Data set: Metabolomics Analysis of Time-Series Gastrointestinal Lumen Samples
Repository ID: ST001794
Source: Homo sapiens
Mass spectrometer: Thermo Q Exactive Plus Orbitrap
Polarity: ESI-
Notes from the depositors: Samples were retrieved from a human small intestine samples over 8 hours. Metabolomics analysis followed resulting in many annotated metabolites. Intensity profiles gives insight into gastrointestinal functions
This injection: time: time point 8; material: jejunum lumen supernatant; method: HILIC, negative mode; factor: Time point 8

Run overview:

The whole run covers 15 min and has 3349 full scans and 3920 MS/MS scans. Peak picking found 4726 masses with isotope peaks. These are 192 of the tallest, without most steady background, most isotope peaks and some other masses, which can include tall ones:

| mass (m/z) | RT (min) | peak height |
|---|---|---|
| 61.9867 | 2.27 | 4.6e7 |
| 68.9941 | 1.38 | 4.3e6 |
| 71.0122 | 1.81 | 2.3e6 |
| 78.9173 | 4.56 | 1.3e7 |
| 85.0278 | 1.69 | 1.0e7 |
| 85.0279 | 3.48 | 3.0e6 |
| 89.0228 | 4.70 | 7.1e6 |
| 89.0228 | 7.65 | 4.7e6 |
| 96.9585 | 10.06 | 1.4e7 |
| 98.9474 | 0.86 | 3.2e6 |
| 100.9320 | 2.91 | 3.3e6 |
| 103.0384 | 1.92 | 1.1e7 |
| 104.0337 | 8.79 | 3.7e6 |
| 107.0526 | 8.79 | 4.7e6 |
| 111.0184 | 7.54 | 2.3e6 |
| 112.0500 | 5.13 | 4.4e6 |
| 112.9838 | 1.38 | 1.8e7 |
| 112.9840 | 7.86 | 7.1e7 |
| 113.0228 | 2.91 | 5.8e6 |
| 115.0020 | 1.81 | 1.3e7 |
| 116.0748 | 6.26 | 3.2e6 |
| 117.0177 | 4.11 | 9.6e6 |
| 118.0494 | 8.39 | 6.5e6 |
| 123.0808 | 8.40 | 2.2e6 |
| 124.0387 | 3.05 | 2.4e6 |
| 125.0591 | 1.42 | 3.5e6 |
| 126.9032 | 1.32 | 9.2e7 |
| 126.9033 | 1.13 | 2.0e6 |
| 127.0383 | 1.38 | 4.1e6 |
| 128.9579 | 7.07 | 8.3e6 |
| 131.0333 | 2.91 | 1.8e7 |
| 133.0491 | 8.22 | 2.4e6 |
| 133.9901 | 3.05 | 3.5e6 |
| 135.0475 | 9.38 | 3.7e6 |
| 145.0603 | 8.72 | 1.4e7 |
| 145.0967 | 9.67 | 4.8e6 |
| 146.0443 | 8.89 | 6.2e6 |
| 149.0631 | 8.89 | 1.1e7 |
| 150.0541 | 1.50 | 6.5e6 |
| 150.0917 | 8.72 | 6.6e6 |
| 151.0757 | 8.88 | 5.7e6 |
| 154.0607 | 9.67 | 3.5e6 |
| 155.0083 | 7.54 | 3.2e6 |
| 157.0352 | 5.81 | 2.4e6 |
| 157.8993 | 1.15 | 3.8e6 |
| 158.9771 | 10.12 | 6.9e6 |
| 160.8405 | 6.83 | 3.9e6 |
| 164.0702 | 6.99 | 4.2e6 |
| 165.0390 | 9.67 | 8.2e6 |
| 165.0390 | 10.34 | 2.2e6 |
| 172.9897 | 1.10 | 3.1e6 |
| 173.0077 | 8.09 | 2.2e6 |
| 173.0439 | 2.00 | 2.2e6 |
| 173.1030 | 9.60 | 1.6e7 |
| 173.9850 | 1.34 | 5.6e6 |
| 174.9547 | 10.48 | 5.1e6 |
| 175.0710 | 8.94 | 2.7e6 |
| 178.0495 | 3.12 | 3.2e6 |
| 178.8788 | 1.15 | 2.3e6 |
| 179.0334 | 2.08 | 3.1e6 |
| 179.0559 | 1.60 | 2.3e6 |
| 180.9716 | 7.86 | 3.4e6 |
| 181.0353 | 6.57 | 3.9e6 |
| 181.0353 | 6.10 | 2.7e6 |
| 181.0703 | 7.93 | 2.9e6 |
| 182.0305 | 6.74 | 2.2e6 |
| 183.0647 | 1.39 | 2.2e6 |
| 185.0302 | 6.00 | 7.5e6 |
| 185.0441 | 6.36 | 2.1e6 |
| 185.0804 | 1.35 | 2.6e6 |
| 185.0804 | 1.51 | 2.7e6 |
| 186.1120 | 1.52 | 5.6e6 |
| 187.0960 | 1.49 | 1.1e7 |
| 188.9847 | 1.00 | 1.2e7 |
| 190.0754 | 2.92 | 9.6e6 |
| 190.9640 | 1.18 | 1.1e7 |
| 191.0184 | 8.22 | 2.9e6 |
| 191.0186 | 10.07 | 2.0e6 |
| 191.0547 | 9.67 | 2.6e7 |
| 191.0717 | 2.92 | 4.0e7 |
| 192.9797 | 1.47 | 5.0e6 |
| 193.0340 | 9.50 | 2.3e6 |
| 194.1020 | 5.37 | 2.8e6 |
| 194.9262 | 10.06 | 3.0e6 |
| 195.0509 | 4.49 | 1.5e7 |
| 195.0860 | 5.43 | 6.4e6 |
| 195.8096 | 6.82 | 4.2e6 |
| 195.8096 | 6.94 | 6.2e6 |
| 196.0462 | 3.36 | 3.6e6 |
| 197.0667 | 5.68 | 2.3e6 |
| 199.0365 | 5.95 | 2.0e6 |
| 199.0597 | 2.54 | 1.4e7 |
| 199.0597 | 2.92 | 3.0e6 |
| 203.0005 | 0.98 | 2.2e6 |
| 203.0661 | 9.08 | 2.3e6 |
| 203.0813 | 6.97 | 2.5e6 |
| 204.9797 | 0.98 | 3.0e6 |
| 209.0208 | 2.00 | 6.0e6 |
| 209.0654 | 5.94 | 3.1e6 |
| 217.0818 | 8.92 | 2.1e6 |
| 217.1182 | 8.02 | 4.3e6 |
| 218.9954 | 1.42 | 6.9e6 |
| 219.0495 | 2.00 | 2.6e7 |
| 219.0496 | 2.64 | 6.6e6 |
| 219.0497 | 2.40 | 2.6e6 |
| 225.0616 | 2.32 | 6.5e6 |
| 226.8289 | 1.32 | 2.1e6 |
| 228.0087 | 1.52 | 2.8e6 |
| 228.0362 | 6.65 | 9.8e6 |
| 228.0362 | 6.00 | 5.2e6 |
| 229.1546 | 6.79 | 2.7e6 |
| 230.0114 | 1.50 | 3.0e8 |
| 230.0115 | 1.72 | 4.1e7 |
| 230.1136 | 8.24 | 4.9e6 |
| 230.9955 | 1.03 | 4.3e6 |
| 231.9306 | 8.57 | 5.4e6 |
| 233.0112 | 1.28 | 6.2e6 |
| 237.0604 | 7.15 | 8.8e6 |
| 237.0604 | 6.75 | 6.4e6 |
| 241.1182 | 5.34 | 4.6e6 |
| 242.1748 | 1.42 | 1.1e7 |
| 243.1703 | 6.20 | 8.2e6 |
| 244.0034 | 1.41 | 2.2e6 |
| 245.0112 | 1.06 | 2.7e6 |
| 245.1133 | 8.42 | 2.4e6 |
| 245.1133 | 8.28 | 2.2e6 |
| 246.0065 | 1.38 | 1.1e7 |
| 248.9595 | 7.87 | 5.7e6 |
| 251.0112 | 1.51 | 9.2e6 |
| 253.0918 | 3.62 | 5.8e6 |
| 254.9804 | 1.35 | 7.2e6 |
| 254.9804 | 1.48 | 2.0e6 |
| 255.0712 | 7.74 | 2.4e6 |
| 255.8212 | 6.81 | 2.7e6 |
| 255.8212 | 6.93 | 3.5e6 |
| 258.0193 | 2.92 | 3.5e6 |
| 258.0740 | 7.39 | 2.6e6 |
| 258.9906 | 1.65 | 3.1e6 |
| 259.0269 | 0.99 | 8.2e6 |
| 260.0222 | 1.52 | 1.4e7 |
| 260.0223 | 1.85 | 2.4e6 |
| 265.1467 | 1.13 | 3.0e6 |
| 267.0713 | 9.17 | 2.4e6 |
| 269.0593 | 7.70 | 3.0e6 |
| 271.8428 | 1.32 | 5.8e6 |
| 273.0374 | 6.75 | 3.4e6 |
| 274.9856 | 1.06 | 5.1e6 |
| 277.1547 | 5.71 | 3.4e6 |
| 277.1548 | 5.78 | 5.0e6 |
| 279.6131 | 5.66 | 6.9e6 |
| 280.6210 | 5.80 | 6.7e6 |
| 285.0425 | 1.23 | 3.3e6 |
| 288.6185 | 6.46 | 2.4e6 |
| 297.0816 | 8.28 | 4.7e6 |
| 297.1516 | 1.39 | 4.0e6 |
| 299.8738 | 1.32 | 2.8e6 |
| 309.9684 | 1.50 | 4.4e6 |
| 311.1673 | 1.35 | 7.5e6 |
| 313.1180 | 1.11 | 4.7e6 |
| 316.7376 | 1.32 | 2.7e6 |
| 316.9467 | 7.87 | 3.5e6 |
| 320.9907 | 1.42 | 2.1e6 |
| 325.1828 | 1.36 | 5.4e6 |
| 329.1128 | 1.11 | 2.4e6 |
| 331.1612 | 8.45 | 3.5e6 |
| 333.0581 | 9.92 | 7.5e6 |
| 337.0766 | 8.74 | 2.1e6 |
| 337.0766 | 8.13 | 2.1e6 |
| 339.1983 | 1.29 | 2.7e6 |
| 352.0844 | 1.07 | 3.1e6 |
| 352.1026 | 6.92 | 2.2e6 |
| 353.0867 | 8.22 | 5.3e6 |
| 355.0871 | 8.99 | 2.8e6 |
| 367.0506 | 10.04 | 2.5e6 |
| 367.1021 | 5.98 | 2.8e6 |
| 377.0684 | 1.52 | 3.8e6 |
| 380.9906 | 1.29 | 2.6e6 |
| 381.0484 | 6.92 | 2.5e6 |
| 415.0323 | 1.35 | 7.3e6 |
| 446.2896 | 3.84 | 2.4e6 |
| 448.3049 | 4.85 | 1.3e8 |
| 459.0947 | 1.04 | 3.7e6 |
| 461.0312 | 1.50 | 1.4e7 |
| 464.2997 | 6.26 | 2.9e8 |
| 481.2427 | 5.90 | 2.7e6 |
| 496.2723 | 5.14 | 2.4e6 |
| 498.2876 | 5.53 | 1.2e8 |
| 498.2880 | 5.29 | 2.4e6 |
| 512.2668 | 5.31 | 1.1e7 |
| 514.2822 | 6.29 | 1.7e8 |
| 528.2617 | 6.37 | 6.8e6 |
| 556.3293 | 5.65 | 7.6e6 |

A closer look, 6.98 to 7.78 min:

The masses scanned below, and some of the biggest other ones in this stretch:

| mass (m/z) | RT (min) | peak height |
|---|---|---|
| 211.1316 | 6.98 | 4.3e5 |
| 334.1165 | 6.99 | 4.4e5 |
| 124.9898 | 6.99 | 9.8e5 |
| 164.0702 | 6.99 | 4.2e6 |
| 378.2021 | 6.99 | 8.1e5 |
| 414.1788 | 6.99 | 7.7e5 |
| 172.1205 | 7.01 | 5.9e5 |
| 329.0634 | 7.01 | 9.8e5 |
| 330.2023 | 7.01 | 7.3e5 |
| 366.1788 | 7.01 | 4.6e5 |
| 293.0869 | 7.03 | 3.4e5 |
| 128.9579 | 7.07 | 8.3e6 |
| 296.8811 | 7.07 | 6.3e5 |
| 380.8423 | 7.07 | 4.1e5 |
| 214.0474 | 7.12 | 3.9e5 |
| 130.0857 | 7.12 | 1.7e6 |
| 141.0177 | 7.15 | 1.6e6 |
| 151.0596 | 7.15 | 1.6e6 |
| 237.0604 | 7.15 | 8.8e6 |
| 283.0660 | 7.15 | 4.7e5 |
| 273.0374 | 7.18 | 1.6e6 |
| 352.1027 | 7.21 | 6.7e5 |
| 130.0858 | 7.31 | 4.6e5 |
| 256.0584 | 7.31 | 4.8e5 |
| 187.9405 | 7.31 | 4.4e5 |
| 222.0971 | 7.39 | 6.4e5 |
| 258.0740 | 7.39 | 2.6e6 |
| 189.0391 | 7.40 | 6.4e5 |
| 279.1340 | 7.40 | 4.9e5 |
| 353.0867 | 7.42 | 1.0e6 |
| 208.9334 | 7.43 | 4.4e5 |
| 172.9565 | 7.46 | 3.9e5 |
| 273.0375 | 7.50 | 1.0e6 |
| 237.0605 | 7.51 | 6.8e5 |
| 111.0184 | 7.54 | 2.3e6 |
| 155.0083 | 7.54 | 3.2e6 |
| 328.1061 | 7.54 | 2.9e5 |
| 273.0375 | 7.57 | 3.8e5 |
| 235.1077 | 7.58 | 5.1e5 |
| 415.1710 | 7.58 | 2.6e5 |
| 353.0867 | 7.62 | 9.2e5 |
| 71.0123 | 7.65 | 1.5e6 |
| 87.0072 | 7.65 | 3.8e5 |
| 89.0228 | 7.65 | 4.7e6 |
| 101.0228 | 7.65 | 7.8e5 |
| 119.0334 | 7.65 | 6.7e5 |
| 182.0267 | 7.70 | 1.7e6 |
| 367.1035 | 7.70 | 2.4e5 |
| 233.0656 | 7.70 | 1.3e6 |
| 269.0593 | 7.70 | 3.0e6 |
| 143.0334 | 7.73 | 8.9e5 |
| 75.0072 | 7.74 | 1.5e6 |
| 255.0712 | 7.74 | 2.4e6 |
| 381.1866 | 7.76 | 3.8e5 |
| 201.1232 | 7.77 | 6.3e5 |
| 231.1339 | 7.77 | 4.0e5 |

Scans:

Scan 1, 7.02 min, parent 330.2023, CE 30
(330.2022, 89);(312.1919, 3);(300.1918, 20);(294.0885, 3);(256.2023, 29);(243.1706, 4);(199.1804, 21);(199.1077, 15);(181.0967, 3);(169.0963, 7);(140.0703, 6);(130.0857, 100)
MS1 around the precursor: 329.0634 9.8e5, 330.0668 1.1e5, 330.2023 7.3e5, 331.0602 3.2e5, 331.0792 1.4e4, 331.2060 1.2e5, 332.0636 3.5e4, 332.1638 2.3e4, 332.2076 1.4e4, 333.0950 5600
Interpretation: Likely formula C15H29N3O5 ([M-H]-, ion C15H28N3O5-).
Peak formulas, by exact mass: 330.2022 precursor; 300.1918 C14H26N3O4- (CH2O lost); 199.1804 C11H23N2O- (C4H5NO4 lost); 199.1077 C9H15N2O3- (C6H13NO2 lost); 169.0963 C8H13N2O2- (C7H15NO3 lost); 140.0703 C7H10NO2- (C8H18N2O3 lost); 130.0857 C6H12NO2-
Structure candidates for C15H29N3O5 [M-H]-, most likely first: Ser-Leu-Leu, CC(C)CC(NC(=O)C(CC(C)C)NC(=O)C(N)CO)C(=O)O 0.06; Ser-Ile-Leu, CCC(C)C(NC(=O)C(N)CO)C(=O)NC(CC(C)C)C(=O)O 0.05; Ser-Ile-Ile, CCC(C)C(NC(=O)C(NC(=O)C(N)CO)C(C)CC)C(=O)O 0.04; Ser-Leu-Ile, CCC(C)C(NC(=O)C(CC(C)C)NC(=O)C(N)CO)C(=O)O 0.04; not listed 0.81

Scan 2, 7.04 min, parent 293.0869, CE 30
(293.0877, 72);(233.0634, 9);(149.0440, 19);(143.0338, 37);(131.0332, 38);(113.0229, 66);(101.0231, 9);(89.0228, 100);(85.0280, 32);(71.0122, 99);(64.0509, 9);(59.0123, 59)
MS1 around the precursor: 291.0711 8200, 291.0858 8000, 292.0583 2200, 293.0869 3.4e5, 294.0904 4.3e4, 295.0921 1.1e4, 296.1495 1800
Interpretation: Likely formula C11H18O9 ([M-H]-, ion C11H17O9-).
Peak formulas, by exact mass: 293.0877 precursor; 233.0634 C9H13O7- (C2H4O2 lost); 149.0440 C5H9O5- (C6H8O4 lost); 143.0338 C6H7O4- (C5H10O5 lost); 131.0332 C5H7O4- (C6H10O5 lost); 113.0229 C5H5O3- (C6H12O6 lost); 101.0231 C4H5O3- (C7H12O6 lost); 89.0228 C3H5O3-; 85.0280 C4H5O2-; 71.0122 C3H3O2-; 59.0123 C2H3O2-

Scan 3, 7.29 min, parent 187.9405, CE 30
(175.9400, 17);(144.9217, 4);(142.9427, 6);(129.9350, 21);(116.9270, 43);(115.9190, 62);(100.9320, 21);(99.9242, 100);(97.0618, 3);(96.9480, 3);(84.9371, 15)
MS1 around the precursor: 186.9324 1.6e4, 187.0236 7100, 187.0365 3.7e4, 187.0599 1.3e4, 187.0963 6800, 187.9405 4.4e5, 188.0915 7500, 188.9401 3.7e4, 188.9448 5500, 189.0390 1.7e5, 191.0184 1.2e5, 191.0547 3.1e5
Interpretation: Likely inorganic or metal-containing ion.

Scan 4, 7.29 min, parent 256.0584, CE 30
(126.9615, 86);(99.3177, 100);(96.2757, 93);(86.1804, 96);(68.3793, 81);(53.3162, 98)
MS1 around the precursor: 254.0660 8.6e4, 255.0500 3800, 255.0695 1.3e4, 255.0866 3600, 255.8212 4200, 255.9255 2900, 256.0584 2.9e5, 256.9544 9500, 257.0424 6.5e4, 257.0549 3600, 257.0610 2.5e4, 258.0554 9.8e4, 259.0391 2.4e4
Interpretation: Ion formula C8H15ClNO6-; adduct and structure open. A better scan would help confirm this. Some main peaks are unassigned, so the spectrum may be mixed.

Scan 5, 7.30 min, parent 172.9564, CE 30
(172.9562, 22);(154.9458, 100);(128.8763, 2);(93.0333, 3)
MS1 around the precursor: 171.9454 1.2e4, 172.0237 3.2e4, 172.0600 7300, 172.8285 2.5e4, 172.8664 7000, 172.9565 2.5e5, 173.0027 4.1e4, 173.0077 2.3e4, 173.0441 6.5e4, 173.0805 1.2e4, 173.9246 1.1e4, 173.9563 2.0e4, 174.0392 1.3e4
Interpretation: Likely inorganic or metal-containing ion.

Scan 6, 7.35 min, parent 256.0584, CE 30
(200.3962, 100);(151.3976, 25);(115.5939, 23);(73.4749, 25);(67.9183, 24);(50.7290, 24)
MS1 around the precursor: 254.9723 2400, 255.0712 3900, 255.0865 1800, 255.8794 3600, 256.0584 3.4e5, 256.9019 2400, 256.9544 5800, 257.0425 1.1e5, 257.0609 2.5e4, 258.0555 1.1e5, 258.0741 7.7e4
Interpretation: Tentative composition C8H15ClNO6-. A better scan would help confirm this. Some main peaks are unassigned, so the spectrum may be mixed.

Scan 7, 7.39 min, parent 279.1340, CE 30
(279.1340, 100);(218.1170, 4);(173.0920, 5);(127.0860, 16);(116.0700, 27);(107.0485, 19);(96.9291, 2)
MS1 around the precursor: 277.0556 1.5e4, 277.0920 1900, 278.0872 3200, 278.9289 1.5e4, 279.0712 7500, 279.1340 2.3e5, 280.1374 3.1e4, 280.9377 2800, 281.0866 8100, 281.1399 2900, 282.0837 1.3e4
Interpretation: [M-H]- of C14H20N2O4; probably Tyrosyl-Valine, CC(C)C(NC(=O)C(N)Cc1ccc(O)cc1)C(=O)O or a near isomer. Class: Carboxylic acids and derivatives.
Peak formulas, by exact mass: 279.1340 precursor; 218.1170 C13H16NO2- (CH3NO2 lost); 173.0920 C7H13N2O3- (C7H6O lost); 127.0860 C6H11N2O- (C8H8O3 lost); 116.0700 C5H10NO2- (C9H9NO2 lost); 107.0485 C7H7O- (C7H12N2O3 lost)

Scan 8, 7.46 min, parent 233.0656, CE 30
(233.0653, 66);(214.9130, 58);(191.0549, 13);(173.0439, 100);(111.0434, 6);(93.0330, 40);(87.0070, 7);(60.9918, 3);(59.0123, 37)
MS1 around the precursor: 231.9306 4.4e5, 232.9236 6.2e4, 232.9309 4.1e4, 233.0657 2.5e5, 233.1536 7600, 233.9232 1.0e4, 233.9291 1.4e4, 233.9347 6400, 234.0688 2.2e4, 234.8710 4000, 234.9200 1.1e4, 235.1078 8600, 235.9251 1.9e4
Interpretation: Ion formula C9H13O7-; adduct and structure open.
Peak formulas, by exact mass: 233.0653 precursor; 191.0549 C7H11O6- (C2H2O lost); 173.0439 C7H9O5- (C2H4O2 lost); 111.0434 C6H7O2- (C3H6O5 lost); 93.0330 C6H5O- (C3H8O6 lost); 87.0070 C3H3O3- (C6H10O4 lost); 59.0123 C2H3O2- (C7H10O5 lost)

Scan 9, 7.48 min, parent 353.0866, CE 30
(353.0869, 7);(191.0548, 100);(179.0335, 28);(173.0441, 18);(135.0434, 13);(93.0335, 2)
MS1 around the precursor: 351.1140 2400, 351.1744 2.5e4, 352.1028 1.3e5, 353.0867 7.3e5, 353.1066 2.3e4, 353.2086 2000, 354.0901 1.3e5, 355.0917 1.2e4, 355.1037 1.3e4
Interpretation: Neutral formula C16H18O9 ([M-H]-); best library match Chlorogenic Acid, SMILES O=C(C=Cc1ccc(O)c(O)c1)OC1CC(O)(C(=O)O)CC(O)C1O. The spectrum does not separate it from Cryptochlorogenic acid (O=C(C=Cc1ccc(O)c(O)c1)OC1C(O)CC(O)(C(=O)O)CC1O).
Peak formulas, by exact mass: 353.0869 precursor; 191.0548 C7H11O6- (C9H6O3 lost); 179.0335 C9H7O4- (C7H10O5 lost); 173.0441 C7H9O5- (C9H8O4 lost); 135.0434 C8H7O2-

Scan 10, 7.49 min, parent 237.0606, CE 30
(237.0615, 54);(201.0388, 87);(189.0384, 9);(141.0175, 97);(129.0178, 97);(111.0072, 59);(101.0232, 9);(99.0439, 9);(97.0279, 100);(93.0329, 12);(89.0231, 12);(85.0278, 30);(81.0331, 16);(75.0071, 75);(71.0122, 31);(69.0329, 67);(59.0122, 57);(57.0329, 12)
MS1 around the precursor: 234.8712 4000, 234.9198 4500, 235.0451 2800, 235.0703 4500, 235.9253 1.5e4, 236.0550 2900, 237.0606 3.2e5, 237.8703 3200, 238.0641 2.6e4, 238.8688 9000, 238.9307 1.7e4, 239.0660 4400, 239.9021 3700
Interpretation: Ion formula C8H13O8-; adduct and structure open.
Peak formulas, by exact mass: 237.0615 precursor; 201.0388 C8H9O6- (2 H2O lost); 189.0384 C7H9O6- (CH4O2 lost); 141.0175 C6H5O4-; 129.0178 C5H5O4- (C3H8O4 lost); 111.0072 C5H3O3-; 101.0232 C4H5O3- (C4H8O5 lost); 99.0439 C5H7O2- (C3H6O6 lost); 97.0279 C5H5O2- (C3H8O6 lost); 93.0329 C6H5O-; 89.0231 C3H5O3- (C5H8O5 lost); 85.0278 C4H5O2- (C4H8O6 lost); 81.0331 C5H5O- (C3H8O7 lost); 75.0071 C2H3O3- (C6H10O5 lost); 71.0122 C3H3O2- (C5H10O6 lost); 69.0329 C4H5O- (C4H8O7 lost); 59.0122 C2H3O2- (C6H10O6 lost); 57.0329 C3H5O- (C5H8O7 lost)

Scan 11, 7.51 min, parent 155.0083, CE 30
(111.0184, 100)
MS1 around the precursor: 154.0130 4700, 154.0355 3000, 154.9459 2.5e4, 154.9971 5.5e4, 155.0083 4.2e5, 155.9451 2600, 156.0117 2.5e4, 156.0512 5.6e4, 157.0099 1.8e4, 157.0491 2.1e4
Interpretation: Tentatively Orotic acid, O=C(O)c1cc(O)nc(O)n1 (C5H4N2O4, [M-H]-). A better scan would help confirm this.
Peak formulas, by exact mass: 111.0184 C4H3N2O2- (CO2 lost)
Structure candidates for C5H4N2O4 [M-H]-, most likely first: Orotic acid, O=C(O)c1cc(O)nc(O)n1 0.53; not listed 0.47

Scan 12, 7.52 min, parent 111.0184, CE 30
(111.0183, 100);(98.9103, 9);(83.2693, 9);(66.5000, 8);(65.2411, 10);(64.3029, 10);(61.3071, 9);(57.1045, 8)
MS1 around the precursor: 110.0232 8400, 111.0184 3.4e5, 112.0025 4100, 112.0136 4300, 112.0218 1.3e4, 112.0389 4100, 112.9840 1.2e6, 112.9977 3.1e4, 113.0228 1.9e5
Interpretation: Comes out with scan 11, whose fragments include this mass, so it may be a piece broken off in the ion source. Without that clue: Tentative composition C4H3N2O2-. A better scan would help confirm this.

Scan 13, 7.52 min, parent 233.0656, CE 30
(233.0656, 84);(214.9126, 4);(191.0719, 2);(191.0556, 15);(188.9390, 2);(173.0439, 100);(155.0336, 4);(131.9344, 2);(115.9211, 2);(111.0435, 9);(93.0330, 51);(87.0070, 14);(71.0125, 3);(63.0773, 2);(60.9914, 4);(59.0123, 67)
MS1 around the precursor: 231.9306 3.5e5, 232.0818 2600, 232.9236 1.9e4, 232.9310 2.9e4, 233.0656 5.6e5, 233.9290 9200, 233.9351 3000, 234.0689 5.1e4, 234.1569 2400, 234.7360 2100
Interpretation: Ion formula C9H13O7-; adduct and structure open. Class: Organooxygen compounds.
Peak formulas, by exact mass: 233.0656 precursor; 191.0556 C7H11O6- (C2H2O lost); 173.0439 C7H9O5- (C2H4O2 lost); 155.0336 C7H7O4- (C2H6O3 lost); 111.0435 C6H7O2- (C3H6O5 lost); 93.0330 C6H5O- (C3H8O6 lost); 87.0070 C3H3O3- (C6H10O4 lost); 59.0123 C2H3O2- (C7H10O5 lost)

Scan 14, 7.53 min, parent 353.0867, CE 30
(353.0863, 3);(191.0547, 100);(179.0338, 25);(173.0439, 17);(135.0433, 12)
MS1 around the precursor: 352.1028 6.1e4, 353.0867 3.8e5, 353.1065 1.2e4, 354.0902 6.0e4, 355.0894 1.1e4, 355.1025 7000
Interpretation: Putatively Chlorogenic Acid (C16H18O9, [M-H]-): O=C(C=Cc1ccc(O)c(O)c1)OC1CC(O)(C(=O)O)CC(O)C1O.
Peak formulas, by exact mass: 353.0863 precursor; 191.0547 C7H11O6- quinate; 179.0338 C9H7O4- caffeate; 173.0439 C7H9O5- (C9H8O4 lost); 135.0433 C8H7O2-

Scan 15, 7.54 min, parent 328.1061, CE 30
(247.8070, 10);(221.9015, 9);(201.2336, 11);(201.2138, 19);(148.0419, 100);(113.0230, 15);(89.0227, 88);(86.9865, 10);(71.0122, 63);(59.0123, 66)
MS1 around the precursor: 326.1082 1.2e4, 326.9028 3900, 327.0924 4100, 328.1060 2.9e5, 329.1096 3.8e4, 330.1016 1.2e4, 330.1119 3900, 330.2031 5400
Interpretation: Mass differences fit C6H12O6 to 148.0419. By mass alone: 89.0227 C3H5O3-, 71.0122 C3H3O2-, 59.0123 C2H3O2-. Possible markers: 89.0227 (lactate). Ranked ion formulas (unconfirmed): C11H22NO8S-, score 0.33; C11H24NO6P2-, score 0.12.

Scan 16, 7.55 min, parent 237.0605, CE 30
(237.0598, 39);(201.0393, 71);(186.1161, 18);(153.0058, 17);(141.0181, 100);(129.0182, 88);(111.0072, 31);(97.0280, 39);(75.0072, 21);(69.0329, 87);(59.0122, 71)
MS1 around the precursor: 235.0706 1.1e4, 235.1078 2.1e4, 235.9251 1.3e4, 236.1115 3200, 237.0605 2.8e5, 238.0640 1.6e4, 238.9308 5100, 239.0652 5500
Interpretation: Ion formula C8H13O8-; adduct and structure open.
Peak formulas, by exact mass: 237.0598 precursor; 201.0393 C8H9O6- (2 H2O lost); 141.0181 C6H5O4-; 129.0182 C5H5O4- (C3H8O4 lost); 111.0072 C5H3O3-; 97.0280 C5H5O2- (C3H8O6 lost); 75.0072 C2H3O3- (C6H10O5 lost); 69.0329 C4H5O- (C4H8O7 lost); 59.0122 C2H3O2- (C6H10O6 lost)

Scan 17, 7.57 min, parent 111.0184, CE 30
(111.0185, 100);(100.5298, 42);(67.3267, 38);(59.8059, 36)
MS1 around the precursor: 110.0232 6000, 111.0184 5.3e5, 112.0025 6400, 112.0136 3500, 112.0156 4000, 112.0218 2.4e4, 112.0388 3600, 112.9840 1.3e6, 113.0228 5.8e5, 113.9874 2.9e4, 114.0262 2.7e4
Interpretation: Comes out with scan 11, which has this ion among its fragments, so it may be a piece broken off in the ion source. Going by this scan only: Tentative composition C4H3N2O2-. A better scan would help confirm this. Some main peaks are unassigned, so the spectrum may be mixed.

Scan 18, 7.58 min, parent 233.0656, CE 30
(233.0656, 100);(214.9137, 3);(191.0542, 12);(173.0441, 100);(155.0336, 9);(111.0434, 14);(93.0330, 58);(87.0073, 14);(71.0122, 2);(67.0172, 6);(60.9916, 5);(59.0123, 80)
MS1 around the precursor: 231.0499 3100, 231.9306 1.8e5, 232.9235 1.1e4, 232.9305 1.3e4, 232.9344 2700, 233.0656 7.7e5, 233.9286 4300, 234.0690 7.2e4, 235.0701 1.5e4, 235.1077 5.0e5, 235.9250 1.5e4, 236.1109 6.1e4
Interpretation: Ion formula C9H13O7-; adduct and structure open. Class: Organooxygen compounds.
Peak formulas, by exact mass: 233.0656 precursor; 191.0542 C7H11O6- (C2H2O lost); 173.0441 C7H9O5- (C2H4O2 lost); 155.0336 C7H7O4- (C2H6O3 lost); 111.0434 C6H7O2- (C3H6O5 lost); 93.0330 C6H5O- (C3H8O6 lost); 87.0073 C3H3O3- (C6H10O4 lost); 67.0172 C4H3O- (C5H10O6 lost); 60.9916 CHO3- (C8H12O4 lost); 59.0123 C2H3O2- (C7H10O5 lost)

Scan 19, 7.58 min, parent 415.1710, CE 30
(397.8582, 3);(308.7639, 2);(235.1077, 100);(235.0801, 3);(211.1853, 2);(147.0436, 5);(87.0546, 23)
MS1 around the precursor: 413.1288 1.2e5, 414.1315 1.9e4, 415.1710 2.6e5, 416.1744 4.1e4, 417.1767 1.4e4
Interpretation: Mass differences fit C6H12O6 to 235.1077. By mass alone: 87.0546 C3H7N2O-. Ranked ion formulas (unconfirmed): C18H27N2O9-, score 0.46; C19H23N6O5-, score 0.08.

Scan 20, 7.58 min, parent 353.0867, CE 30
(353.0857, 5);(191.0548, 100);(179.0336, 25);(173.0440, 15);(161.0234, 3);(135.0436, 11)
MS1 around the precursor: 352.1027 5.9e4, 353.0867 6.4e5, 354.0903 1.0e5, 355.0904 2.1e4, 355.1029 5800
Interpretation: Level 2: Chlorogenic Acid | C16H18O9 | [M-H]- | O=C(C=Cc1ccc(O)c(O)c1)OC1CC(O)(C(=O)O)CC(O)C1O.
Peak formulas, by exact mass: 353.0857 precursor; 191.0548 C7H11O6- quinate; 179.0336 C9H7O4- caffeate; 173.0440 C7H9O5- (C9H8O4 lost); 161.0234 C9H5O3- (C7H12O6 lost); 135.0436 C8H7O2-

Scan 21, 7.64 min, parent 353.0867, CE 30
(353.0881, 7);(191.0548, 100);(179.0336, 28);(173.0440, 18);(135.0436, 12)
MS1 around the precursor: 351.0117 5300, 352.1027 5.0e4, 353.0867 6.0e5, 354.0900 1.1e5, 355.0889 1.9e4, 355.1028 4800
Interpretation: Chlorogenic Acid, C16H18O9, [M-H]-, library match (level 2). SMILES C(=CC(=O)OC1CC(O)(C(=O)O)CC(O)C1O)c1ccc(O)c(O)c1.
Peak formulas, by exact mass: 353.0881 precursor; 191.0548 C7H11O6- quinate; 179.0336 C9H7O4- caffeate; 173.0440 C7H9O5- (C9H8O4 lost); 135.0436 C8H7O2-

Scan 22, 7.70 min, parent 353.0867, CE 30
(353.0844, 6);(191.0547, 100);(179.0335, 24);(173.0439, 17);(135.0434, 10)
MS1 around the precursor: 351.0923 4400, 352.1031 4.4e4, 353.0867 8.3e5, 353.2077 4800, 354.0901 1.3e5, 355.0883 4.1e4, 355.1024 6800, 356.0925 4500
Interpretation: [M-H]- of Chlorogenic Acid (C16H18O9); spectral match. O=C(C=Cc1ccc(O)c(O)c1)OC1CC(O)(C(=O)O)CC(O)C1O.
Peak formulas, by exact mass: 353.0844 precursor; 191.0547 C7H11O6- quinate; 179.0335 C9H7O4- caffeate; 173.0439 C7H9O5- (C9H8O4 lost); 135.0434 C8H7O2-

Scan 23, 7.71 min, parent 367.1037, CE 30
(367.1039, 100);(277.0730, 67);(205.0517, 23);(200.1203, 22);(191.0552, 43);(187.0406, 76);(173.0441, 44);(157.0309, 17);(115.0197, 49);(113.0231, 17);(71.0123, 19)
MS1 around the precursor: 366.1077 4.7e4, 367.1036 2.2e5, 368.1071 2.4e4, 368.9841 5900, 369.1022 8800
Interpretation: Mass differences fit C6H10O5 to 205.0517, C6H12O6 to 187.0406. By mass alone: 113.0231 C5H5O3-, 71.0123 C3H3O2-. Possible markers: 113.0231 (hexuronic acid or hexose fragment).

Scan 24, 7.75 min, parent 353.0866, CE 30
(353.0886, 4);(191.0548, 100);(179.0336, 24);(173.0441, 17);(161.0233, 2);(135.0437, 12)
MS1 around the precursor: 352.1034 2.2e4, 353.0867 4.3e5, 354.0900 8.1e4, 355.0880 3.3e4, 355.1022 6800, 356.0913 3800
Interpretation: Neutral formula C16H18O9 ([M-H]-); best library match Chlorogenic Acid, SMILES O=C(C=Cc1ccc(O)c(O)c1)OC1CC(O)(C(=O)O)CC(O)C1O.
Peak formulas, by exact mass: 191.0548 C7H11O6- quinate; 179.0336 C9H7O4- caffeate; 173.0441 C7H9O5- (C9H8O4 lost); 161.0233 C9H5O3- (C7H12O6 lost); 135.0437 C8H7O2-

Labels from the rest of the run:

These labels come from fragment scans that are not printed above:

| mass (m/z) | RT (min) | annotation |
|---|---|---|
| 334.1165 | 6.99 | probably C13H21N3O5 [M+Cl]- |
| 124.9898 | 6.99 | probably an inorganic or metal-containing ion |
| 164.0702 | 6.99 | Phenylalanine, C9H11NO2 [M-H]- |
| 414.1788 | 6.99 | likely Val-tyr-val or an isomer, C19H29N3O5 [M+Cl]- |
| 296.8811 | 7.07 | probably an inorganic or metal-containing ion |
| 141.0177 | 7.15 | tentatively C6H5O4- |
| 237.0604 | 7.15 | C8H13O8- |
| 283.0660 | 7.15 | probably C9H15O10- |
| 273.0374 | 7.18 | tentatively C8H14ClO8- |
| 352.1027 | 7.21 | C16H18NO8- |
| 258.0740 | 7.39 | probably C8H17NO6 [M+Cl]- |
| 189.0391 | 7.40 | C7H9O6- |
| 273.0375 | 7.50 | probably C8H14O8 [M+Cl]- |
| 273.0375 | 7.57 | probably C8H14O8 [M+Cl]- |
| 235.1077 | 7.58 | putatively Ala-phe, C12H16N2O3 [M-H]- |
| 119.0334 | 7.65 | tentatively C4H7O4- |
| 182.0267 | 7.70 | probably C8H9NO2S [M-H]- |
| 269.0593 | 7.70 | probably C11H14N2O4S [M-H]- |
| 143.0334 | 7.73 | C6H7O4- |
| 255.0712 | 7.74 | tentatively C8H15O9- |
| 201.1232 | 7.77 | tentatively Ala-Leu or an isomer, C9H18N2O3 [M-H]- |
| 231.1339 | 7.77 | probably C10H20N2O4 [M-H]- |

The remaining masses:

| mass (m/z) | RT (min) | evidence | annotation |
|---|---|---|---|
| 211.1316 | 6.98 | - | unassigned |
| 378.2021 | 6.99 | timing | probably [M-H]- of the molecule that gives 414.1788 (likely Val-tyr-val or an isomer) |
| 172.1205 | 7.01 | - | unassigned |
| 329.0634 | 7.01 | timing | probably [M+Cl]- of the molecule that gives 293.0869 (C11H18O9) |
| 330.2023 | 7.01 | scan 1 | probably C15H29N3O5 [M-H]- |
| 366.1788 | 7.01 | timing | probably [M+Cl]- of the molecule that gives 330.2023 (C15H29N3O5) |
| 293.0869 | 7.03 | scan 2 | probably C11H18O9 [M-H]- |
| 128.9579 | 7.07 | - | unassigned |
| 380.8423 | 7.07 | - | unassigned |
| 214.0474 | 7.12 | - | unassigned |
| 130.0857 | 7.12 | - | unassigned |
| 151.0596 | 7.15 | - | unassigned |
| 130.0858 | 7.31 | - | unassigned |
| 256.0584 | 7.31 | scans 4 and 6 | probably C8H15ClNO6- (the spectrum may be mixed) |
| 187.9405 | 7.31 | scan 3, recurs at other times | probably an inorganic or metal-containing ion (perhaps background, or a peak's tail) |
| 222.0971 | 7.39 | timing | probably [M-H]- of the molecule that gives 258.0740 (C8H17NO6) |
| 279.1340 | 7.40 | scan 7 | likely Tyrosyl-Valine or an isomer, C14H20N2O4 [M-H]- |
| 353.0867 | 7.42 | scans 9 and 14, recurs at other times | putatively Chlorogenic Acid or an isomer, C16H18O9 [M-H]- (perhaps background, or a peak's tail) |
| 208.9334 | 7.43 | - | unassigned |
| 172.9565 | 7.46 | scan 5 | probably an inorganic or metal-containing ion |
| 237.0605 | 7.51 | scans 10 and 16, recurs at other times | C8H13O8- (perhaps background, or a peak's tail) |
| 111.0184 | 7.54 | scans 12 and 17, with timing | C4H3N2O2-, probably an in-source fragment of the molecule that gives 155.0083 (tentatively Orotic acid) |
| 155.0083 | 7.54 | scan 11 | tentatively Orotic acid, C5H4N2O4 [M-H]- |
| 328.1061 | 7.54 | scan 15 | unassigned |
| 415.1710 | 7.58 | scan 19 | unassigned |
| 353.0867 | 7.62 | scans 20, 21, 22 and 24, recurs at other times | putatively Chlorogenic Acid, C16H18O9 [M-H]- (perhaps background, or a peak's tail) |
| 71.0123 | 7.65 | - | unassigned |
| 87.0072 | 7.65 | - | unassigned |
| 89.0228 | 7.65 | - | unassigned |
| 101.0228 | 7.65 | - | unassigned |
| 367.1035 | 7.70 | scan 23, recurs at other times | unassigned (perhaps background, or a peak's tail) |
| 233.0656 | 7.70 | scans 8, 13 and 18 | C9H13O7- |
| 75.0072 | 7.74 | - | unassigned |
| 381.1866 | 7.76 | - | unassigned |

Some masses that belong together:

- At 6.99 min, 2 masses probably come from one molecule, likely Val-tyr-val or an isomer (C19H29N3O5): 414.1788 [M+Cl]- and 378.2021 [M-H]-.
- At 7.01 min, 2 masses probably come from one molecule, C15H29N3O5: 330.2023 [M-H]- and 366.1788 [M+Cl]-.
- At 7.03 min, 2 masses probably come from one molecule, C11H18O9: 293.0869 [M-H]- and 329.0634 [M+Cl]-.
- At 7.39 min, 2 masses probably come from one molecule, C8H17NO6: 258.0740 [M+Cl]- and 222.0971 [M-H]-.
- At 7.54 min, 2 masses probably come from one molecule, tentatively Orotic acid (C5H4N2O4): 155.0083 [M-H]- and 111.0184 fragment.